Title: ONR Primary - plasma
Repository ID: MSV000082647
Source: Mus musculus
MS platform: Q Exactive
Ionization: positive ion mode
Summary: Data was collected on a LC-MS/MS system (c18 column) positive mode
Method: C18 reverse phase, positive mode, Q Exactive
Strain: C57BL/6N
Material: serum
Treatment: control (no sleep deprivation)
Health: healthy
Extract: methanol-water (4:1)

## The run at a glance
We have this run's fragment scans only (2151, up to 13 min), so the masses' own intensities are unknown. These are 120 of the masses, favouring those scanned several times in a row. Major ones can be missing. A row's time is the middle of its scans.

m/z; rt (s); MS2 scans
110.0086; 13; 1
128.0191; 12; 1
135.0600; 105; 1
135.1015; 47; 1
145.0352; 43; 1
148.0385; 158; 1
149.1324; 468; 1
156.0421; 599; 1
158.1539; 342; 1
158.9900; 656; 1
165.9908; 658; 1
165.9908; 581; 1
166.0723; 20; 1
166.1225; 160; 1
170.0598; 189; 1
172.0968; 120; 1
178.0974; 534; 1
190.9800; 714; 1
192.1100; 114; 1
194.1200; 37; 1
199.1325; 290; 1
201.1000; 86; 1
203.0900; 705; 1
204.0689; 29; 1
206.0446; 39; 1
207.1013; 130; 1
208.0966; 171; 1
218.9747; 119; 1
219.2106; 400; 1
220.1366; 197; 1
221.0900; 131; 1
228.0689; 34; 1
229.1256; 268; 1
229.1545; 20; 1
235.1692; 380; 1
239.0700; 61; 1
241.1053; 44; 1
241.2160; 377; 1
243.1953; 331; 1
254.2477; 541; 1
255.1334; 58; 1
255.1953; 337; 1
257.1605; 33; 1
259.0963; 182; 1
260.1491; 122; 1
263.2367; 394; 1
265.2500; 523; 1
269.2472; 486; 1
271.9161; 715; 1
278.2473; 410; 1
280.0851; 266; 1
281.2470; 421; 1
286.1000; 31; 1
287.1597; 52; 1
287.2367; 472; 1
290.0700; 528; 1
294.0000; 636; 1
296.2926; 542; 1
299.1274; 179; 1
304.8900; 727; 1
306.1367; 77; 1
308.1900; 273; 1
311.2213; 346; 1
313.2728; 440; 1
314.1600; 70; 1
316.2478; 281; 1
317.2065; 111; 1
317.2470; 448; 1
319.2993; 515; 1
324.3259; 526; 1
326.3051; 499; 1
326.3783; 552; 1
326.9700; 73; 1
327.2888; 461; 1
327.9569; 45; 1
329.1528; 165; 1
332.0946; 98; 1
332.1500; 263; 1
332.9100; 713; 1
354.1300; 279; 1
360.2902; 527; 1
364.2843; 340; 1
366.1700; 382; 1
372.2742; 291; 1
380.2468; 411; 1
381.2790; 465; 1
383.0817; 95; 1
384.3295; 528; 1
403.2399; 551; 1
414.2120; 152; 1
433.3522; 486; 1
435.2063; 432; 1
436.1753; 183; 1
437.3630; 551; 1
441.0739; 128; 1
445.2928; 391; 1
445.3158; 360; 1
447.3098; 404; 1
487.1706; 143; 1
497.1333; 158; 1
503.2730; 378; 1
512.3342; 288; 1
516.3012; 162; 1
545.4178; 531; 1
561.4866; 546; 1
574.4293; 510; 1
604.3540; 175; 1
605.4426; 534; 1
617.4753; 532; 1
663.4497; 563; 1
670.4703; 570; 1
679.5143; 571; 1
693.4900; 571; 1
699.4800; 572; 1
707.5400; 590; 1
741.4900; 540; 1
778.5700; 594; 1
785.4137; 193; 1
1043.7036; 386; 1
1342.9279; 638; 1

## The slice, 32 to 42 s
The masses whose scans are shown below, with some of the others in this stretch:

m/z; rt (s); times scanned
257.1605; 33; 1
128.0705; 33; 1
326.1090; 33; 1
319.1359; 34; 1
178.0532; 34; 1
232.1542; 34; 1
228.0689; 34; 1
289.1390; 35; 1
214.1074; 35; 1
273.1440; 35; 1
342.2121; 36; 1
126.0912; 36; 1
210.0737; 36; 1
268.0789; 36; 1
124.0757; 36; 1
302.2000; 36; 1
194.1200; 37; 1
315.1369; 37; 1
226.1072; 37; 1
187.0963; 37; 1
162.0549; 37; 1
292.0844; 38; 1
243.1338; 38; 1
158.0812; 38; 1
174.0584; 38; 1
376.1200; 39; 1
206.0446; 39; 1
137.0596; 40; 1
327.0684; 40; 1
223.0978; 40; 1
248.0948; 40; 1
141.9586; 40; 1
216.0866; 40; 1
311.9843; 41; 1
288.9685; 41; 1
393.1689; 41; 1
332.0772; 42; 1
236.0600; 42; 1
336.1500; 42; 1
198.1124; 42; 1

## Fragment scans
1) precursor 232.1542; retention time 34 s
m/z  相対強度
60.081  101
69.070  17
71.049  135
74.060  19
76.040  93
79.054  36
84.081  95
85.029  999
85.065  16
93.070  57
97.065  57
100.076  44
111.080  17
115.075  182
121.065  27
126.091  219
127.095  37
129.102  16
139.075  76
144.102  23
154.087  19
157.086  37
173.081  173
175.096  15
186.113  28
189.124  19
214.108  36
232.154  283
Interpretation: [M+H]+ of CAR 4:0, C11H21NO4 (rule-based lipid annotation).
Fragment ions: 60.081 C3H10N+; 71.049 C4H7O+; 76.040 C2H6NO2+; 84.081 C5H10N+; 85.029 C4H5O2+; 93.070 C7H9+; 97.065 C6H9O+; 100.076 C5H10NO+; 115.075 C6H11O2+; 126.091 C7H12NO+; 139.075 C8H11O2+; 173.081 C8H13O4+ loss of C3H9N; 232.154 C11H22NO4+ precursor

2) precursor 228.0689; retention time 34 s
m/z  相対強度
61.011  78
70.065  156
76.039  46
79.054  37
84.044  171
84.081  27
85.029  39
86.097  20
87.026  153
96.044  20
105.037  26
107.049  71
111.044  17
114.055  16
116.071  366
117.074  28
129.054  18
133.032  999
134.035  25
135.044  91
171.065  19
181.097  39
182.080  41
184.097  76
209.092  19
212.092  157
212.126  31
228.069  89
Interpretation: Best ion formula, uncertain: C10H14NO3S+. This spectrum alone may not be enough to confirm it.
Fragment ions: 61.011 C2H5S+; 70.065 C4H8N+; 76.039 C2H6NO2+; 84.044 C4H6NO+; 87.026 C4H7S+; 107.049 C7H7O+; 116.071 C5H10NO2+; 133.032 C5H9O2S+ loss of C5H5NO; 135.044 C8H7O2+ loss of C2H7NOS; 182.080 C9H12NO3+ loss of CH2S; 184.097 C9H14NO3+ loss of CS; 228.069 C10H14NO3S+ precursor
Candidates for C10H14NO3S [M]+, with the chance of each: CSCCC(C(=O)O)[n+]1cccc(O)c1 (in silico) 0.13; other 0.87

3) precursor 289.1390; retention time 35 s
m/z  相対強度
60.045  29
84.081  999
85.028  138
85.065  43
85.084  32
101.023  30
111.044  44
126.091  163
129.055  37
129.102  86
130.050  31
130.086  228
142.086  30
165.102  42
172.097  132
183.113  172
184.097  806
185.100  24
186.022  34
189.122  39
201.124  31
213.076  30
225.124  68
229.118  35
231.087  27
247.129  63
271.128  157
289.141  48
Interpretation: Ion C12H21N2O6+, likely [M+H]+ of C12H20N2O6; structure open.
Fragment ions: 84.081 C5H10N+; 85.028 C4H5O2+; 85.065 C5H9O+; 111.044 C6H7O2+; 126.091 C7H12NO+; 129.102 C6H13N2O+; 130.086 C6H12NO2+; 165.102 C9H13N2O+; 172.097 C8H14NO3+; 183.113 C9H15N2O2+; 184.097 C9H14NO3+; 225.124 C11H17N2O3+ loss of CH2O2 + H2O; 247.129 C10H19N2O5+ loss of C2H2O; 271.128 C12H19N2O5+ loss of H2O; 289.141 C12H21N2O6+ precursor
Candidates for C12H20N2O6 [M+H]+, with the chance of each: CC(=O)NC(CCCCNC(=O)CCC(=O)O)C(=O)O (in silico) 0.17; 6-acetamido-2-(3-carboxypropanoylamino)hexanoic acid, CC(=O)NCCCCC(NC(=O)CCC(=O)O)C(=O)O (in silico) 0.04; other 0.79

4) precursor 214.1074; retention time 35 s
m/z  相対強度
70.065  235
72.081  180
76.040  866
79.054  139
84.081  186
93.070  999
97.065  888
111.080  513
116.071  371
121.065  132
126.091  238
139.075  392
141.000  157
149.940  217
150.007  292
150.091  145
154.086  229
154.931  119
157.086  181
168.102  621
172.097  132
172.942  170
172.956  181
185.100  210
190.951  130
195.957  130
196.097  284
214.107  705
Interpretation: Ion formula C10H16NO4+; adduct and structure open.
Fragment ions: 70.065 C4H8N+; 72.081 C4H10N+; 76.040 C2H6NO2+; 79.054 C6H7+; 84.081 C5H10N+; 93.070 C7H9+; 97.065 C6H9O+; 111.080 C7H11O+; 116.071 C5H10NO2+ loss of C5H6O2; 121.065 C8H9O+ loss of C2H7NO3; 126.091 C7H12NO+ loss of C3H4O3; 139.075 C8H11O2+ loss of C2H5NO2; 150.091 C9H12NO+ loss of CH2O2 + H2O; 154.086 C8H12NO2+ loss of C2H4O2; 157.086 C8H13O3+ loss of C2H3NO; 168.102 C9H14NO2+ loss of CH2O2; 172.097 C8H14NO3+ loss of C2H2O; 196.097 C10H14NO3+ loss of H2O; 214.107 C10H16NO4+ precursor

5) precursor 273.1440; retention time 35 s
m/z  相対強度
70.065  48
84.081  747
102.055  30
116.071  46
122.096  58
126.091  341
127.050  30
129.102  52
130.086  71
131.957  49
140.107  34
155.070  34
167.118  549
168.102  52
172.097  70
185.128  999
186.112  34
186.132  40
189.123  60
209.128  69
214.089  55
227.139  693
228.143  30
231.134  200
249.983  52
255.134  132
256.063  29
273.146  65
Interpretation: Ion C12H21N2O5+, likely [M+H]+ of C12H20N2O5; structure open.
Fragment ions: 70.065 C4H8N+; 84.081 C5H10N+; 116.071 C5H10NO2+; 122.096 C8H12N+; 126.091 C7H12NO+; 129.102 C6H13N2O+; 130.086 C6H12NO2+; 167.118 C9H15N2O+; 168.102 C9H14NO2+; 172.097 C8H14NO3+; 185.128 C9H17N2O2+ loss of C3H4O3; 189.123 C8H17N2O3+ loss of C4H4O2; 209.128 C11H17N2O2+ loss of CH2O2 + H2O; 227.139 C11H19N2O3+ loss of CH2O2; 231.134 C10H19N2O4+ loss of C2H2O; 255.134 C12H19N2O4+ loss of H2O; 273.146 C12H21N2O5+ precursor
Candidates for C12H20N2O5 [M+H]+, with the chance of each: 2-acetamido-6-(4-hydroxy-2-oxopyrrolidin-1-yl)hexanoic acid, CC(=O)NC(CCCCN1CC(O)CC1=O)C(=O)O 0.50; other 0.50

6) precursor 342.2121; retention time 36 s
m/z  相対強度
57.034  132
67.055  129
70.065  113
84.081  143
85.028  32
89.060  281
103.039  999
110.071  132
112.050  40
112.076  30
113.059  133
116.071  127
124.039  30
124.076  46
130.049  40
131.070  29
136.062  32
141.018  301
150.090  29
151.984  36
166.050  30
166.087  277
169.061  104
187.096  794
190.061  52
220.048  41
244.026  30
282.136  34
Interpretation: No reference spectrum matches. No confident formula. Small ions: 169.061 C7H9N2O3+, 141.018 C6H5O4+, 116.071 C5H10NO2+, 113.059 C6H9O2+, 110.071 C5H8N3+, 103.039 C4H7O3+, 89.060 C4H9O2+, 84.081 C5H10N+, 70.065 C4H8N+, 67.055 C5H7+, 57.034 C3H5O+.

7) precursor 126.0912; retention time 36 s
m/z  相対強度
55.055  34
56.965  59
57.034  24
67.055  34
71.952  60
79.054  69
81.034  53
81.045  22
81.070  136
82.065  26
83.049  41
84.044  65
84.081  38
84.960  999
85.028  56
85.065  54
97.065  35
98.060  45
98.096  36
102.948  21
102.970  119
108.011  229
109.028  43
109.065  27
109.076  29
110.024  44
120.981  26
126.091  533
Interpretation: Ion formula C7H12NO+; adduct and structure open. Much of the strong signal is not assigned to this ion.

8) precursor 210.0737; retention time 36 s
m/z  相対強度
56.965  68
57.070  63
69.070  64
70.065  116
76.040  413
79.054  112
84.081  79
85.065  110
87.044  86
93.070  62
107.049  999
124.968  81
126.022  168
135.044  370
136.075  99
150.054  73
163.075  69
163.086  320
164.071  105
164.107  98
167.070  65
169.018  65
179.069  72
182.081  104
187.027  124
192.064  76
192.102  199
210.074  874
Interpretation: Ion formula C8H13NNaO4+; adduct and structure open. Likely class: Carboxylic acids and derivatives. This ion alone may not settle the call.
Fragment ions: 57.070 C4H9+; 69.070 C5H9+; 70.065 C4H8N+; 76.040 C2H6NO2+; 79.054 C6H7+; 84.081 C5H10N+; 85.065 C5H9O+; 87.044 C4H7O2+; 93.070 C7H9+; 107.049 C7H7O+; 135.044 C8H7O2+; 136.075 C8H10NO+; 150.054 C8H8NO2+; 210.074 C8H13NNaO4+ precursor

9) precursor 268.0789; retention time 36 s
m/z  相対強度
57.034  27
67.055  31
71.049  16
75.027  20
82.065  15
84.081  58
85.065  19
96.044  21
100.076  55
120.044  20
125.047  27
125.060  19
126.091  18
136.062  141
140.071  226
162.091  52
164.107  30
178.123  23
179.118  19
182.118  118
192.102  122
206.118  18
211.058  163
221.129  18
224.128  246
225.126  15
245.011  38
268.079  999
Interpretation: Best ion formula, uncertain: C10H15NNaO6+. This ion alone may not settle the call.

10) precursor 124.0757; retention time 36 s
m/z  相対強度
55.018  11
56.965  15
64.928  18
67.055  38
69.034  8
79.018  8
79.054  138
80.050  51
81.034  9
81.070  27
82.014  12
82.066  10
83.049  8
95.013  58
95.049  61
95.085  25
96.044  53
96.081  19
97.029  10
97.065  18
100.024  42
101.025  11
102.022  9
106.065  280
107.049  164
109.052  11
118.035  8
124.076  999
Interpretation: Ion formula C7H10NO+; adduct and structure open.
Fragment ions: 55.018 C3H3O+ loss of C4H7N; 67.055 C5H7+ loss of C2H3NO; 79.054 C6H7+ loss of CH3NO; 80.050 C5H6N+ loss of C2H4O; 81.070 C6H9+ loss of HNCO; 95.049 C6H7O+ loss of CH3N; 96.044 C5H6NO+ loss of C2H4; 96.081 C6H10N+ loss of CO; 97.065 C6H9O+ loss of HCN; 106.065 C7H8N+ loss of H2O; 107.049 C7H7O+ loss of NH3; 124.076 C7H10NO+ precursor

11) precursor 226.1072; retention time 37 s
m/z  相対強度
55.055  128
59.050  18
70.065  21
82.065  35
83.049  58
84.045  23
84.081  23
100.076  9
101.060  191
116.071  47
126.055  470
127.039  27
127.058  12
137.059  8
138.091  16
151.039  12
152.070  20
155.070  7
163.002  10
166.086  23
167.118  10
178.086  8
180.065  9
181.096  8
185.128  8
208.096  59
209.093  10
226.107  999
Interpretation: Ion C11H16NO4+, likely [M+H]+ of C11H15NO4; structure open.
Fragment ions: 55.055 C4H7+; 70.065 C4H8N+; 82.065 C5H8N+; 83.049 C5H7O+; 84.045 C4H6NO+; 84.081 C5H10N+; 101.060 C5H9O2+; 116.071 C5H10NO2+; 126.055 C6H8NO2+; 127.039 C6H7O3+ loss of C5H9NO; 152.070 C8H10NO2+ loss of C3H6O2; 166.086 C9H12NO2+ loss of C2H4O2; 208.096 C11H14NO3+ loss of H2O; 226.107 C11H16NO4+ precursor
Candidates for C11H15NO4 [M+H]+, with the chance of each: 5-(3-hydroxy-2-methyl-4-oxo-1-pyridinyl)pentanoic acid, Cc1c(O)c(=O)ccn1CCCCC(=O)O 0.17; Cc1cc(O)cc(=O)n1CCCCC(=O)O (in silico) 0.06; other 0.77

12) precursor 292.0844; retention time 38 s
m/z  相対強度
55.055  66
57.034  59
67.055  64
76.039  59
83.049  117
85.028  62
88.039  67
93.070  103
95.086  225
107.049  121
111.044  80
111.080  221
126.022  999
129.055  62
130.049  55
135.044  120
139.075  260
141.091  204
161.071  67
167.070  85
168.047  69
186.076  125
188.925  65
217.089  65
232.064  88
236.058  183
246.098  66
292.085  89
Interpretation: Best ion formula, uncertain: C11H18NO6S+.
Fragment ions: 55.055 C4H7+; 57.034 C3H5O+; 67.055 C5H7+; 76.039 C2H6NO2+; 83.049 C5H7O+; 85.028 C4H5O2+; 88.039 C3H6NO2+; 93.070 C7H9+; 95.086 C7H11+; 107.049 C7H7O+; 111.044 C6H7O2+; 111.080 C7H11O+; 126.022 C2H8NO3S+; 129.055 C6H9O3+; 130.049 C5H8NO3+; 135.044 C8H7O2+; 139.075 C8H11O2+; 141.091 C8H13O2+; 167.070 C9H11O3+; 168.047 C8H10NOS+; 186.076 C8H12NO4+; 217.089 C10H17O3S+ loss of CHNO3; 232.064 C9H14NO4S+ loss of C2H4O2; 236.058 C8H14NO5S+ loss of C3H4O; 246.098 C10H16NO6+ loss of CH2S; 292.085 C11H18NO6S+ precursor

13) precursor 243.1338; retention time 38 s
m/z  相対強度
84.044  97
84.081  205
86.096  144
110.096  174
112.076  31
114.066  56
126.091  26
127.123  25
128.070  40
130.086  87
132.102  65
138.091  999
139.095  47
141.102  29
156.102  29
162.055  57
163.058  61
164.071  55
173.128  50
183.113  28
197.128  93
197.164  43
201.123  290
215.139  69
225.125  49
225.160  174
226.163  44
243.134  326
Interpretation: Ion formula C11H19N2O4+; adduct and structure open.
Fragment ions: 84.044 C4H6NO+; 84.081 C5H10N+; 86.096 C5H12N+; 110.096 C7H12N+; 130.086 C6H12NO2+; 132.102 C6H14NO2+; 138.091 C8H12NO+; 162.055 C9H8NO2+; 164.071 C9H10NO2+; 173.128 C8H17N2O2+ loss of C3H2O2; 197.128 C10H17N2O2+ loss of CH2O2; 201.123 C9H17N2O3+ loss of C2H2O; 215.139 C10H19N2O3+ loss of CO; 243.134 C11H19N2O4+ precursor

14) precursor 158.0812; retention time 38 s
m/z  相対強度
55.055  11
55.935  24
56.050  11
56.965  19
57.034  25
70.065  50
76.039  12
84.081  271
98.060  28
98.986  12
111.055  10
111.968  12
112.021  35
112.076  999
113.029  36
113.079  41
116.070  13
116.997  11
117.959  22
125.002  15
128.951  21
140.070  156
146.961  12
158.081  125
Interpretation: Ion formula C7H12NO3+; adduct and structure open.
Fragment ions: 70.065 C4H8N+ loss of C3H4O3; 84.081 C5H10N+ loss of C2H2O3; 112.076 C6H10NO+ loss of CH2O2; 140.070 C7H10NO2+ loss of H2O; 158.081 C7H12NO3+ precursor

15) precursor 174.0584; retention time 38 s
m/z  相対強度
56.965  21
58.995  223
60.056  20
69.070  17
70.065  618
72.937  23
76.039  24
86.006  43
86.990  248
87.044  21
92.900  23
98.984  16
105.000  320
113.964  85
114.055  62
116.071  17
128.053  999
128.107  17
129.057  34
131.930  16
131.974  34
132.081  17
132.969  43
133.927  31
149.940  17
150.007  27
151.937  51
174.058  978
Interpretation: The ion is best explained as C7H12NO2S+.
Fragment ions: 58.995 C2H3S+; 70.065 C4H8N+; 86.006 C3H4NS+ loss of C4H8O2; 86.990 C3H3OS+ loss of C4H9NO; 105.000 C3H5O2S+ loss of C4H7N; 114.055 C5H8NO2+ loss of C2H4S; 128.053 C6H10NS+ loss of CH2O2; 174.058 C7H12NO2S+ precursor

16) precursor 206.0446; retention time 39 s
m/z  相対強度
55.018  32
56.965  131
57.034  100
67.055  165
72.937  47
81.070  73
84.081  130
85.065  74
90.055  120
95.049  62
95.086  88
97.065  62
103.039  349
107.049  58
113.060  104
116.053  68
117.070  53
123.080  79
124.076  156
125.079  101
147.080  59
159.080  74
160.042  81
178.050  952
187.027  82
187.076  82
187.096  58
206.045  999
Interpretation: Tentatively xanthurenic acid, O=C(O)c1cc(O)c2cccc(O)c2n1 (C10H7NO4, [M+H]+).

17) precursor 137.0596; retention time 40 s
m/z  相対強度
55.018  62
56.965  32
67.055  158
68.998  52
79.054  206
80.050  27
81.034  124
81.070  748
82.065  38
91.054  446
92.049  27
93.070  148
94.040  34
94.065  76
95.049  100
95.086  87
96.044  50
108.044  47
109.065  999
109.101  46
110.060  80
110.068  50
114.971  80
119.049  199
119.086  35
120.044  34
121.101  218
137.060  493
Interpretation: Ion formula C8H9O2+; adduct and structure open.
Fragment ions: 55.018 C3H3O+ loss of C5H6O; 67.055 C5H7+ loss of C3H2O2; 68.998 C3HO2+ loss of C5H8; 79.054 C6H7+ loss of C2H2O2; 81.034 C5H5O+ loss of C3H4O; 81.070 C6H9+ loss of C2O2; 91.054 C7H7+ loss of CH2O2; 93.070 C7H9+ loss of CO2; 95.049 C6H7O+ loss of C2H2O; 109.065 C7H9O+ loss of CO; 119.049 C8H7O+ loss of H2O; 137.060 C8H9O2+ precursor

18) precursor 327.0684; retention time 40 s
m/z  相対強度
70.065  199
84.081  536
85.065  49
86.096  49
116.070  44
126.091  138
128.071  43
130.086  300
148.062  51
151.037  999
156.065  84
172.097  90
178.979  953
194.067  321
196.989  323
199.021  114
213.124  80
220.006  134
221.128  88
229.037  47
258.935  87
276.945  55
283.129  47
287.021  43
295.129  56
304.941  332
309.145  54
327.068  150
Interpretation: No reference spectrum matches. No confident formula. Mass differences fit C6H8O6 to 151.037. Small ions: 156.065 C7H10NO3+, 126.091 C7H12NO+, 84.081 C5H10N+, 70.065 C4H8N+.

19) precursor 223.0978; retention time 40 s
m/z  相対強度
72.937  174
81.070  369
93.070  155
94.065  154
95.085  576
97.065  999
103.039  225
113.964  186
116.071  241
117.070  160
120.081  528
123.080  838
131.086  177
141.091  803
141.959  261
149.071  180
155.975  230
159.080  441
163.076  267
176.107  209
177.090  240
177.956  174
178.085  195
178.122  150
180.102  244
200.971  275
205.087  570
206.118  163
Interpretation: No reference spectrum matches. No confident formula. Mass differences fit H2O to 205.087. Small ions: 141.091 C8H13O2+, 131.086 C10H11+, 123.080 C8H11O+, 120.081 C8H10N+, 117.070 C9H9+, 116.071 C5H10NO2+, 103.039 C4H7O3+, 97.065 C6H9O+, 95.085 C7H11+, 94.065 C6H8N+, 93.070 C7H9+, 81.070 C6H9+.

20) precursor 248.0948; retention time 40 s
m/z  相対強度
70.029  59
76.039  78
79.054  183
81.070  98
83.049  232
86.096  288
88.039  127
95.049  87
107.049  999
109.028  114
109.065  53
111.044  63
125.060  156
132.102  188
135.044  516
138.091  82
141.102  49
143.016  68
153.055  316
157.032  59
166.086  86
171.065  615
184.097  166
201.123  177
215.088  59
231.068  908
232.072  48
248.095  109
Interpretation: Ion formula C10H18NO4S+; adduct and structure open.
Fragment ions: 79.054 C6H7+; 81.070 C6H9+; 83.049 C5H7O+; 95.049 C6H7O+; 107.049 C7H7O+; 109.028 C6H5O2+; 109.065 C7H9O+; 111.044 C6H7O2+; 125.060 C7H9O2+; 135.044 C8H7O2+; 143.016 C6H7O2S+; 153.055 C8H9O3+; 157.032 C7H9O2S+ loss of C3H9NO2; 166.086 C9H12NO2+; 171.065 C8H11O4+ loss of C2H7NS; 184.097 C9H14NO3+ loss of CH4OS; 231.068 C10H15O4S+ loss of NH3; 248.095 C10H18NO4S+ precursor

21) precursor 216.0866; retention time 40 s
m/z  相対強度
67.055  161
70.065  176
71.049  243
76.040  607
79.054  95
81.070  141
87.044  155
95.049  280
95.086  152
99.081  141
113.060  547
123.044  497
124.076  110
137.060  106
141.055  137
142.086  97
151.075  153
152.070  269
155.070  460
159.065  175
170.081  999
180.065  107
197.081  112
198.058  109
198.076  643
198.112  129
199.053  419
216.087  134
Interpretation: Ion C9H14NO5+, likely [M+H]+ of C9H13NO5; structure open. Likely class: Carboxylic acids and derivatives.
Fragment ions: 67.055 C5H7+; 70.065 C4H8N+; 71.049 C4H7O+; 76.040 C2H6NO2+; 79.054 C6H7+; 81.070 C6H9+; 87.044 C4H7O2+; 95.049 C6H7O+; 95.086 C7H11+; 99.081 C6H11O+; 113.060 C6H9O2+; 123.044 C7H7O2+ loss of C2H7NO3; 124.076 C7H10NO+ loss of C2H4O4; 137.060 C8H9O2+ loss of CH5NO3; 141.055 C7H9O3+ loss of C2H5NO2; 142.086 C7H12NO2+ loss of C2H2O3; 152.070 C8H10NO2+ loss of CH2O2 + H2O; 155.070 C8H11O3+ loss of CH3NO2; 159.065 C7H11O4+ loss of C2H3NO; 170.081 C8H12NO3+ loss of CH2O2; 180.065 C9H10NO3+ loss of 2 H2O; 198.076 C9H12NO4+ loss of H2O; 216.087 C9H14NO5+ precursor

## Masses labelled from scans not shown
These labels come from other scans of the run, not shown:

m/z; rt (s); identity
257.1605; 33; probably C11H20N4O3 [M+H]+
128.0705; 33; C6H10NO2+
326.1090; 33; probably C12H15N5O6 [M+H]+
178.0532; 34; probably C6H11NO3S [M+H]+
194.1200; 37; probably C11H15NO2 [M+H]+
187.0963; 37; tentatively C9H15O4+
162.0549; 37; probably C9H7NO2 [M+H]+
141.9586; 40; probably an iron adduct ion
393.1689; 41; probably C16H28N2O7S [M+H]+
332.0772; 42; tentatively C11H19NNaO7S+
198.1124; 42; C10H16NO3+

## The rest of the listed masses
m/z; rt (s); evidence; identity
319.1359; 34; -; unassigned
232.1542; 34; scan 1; CAR 4:0, C11H21NO4 [M+H]+
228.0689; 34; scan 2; tentatively C10H14NO3S+
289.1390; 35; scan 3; probably C12H20N2O6 [M+H]+
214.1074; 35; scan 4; C10H16NO4+
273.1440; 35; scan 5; probably C12H20N2O5 [M+H]+
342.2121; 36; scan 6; unassigned
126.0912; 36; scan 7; probably C7H12NO+ (the spectrum may be mixed)
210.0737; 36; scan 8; probably C8H13NNaO4+
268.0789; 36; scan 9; tentatively C10H15NNaO6+
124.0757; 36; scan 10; C7H10NO+
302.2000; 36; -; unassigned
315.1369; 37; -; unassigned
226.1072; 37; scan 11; probably C11H15NO4 [M+H]+
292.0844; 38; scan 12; tentatively C11H18NO6S+
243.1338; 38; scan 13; C11H19N2O4+
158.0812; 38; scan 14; C7H12NO3+
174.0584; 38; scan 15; C7H12NO2S+
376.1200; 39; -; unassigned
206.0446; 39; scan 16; tentatively xanthurenic acid, C10H7NO4 [M+H]+
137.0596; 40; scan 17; C8H9O2+
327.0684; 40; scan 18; unassigned
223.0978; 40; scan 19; unassigned
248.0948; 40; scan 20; C10H18NO4S+
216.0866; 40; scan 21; probably C9H13NO5 [M+H]+
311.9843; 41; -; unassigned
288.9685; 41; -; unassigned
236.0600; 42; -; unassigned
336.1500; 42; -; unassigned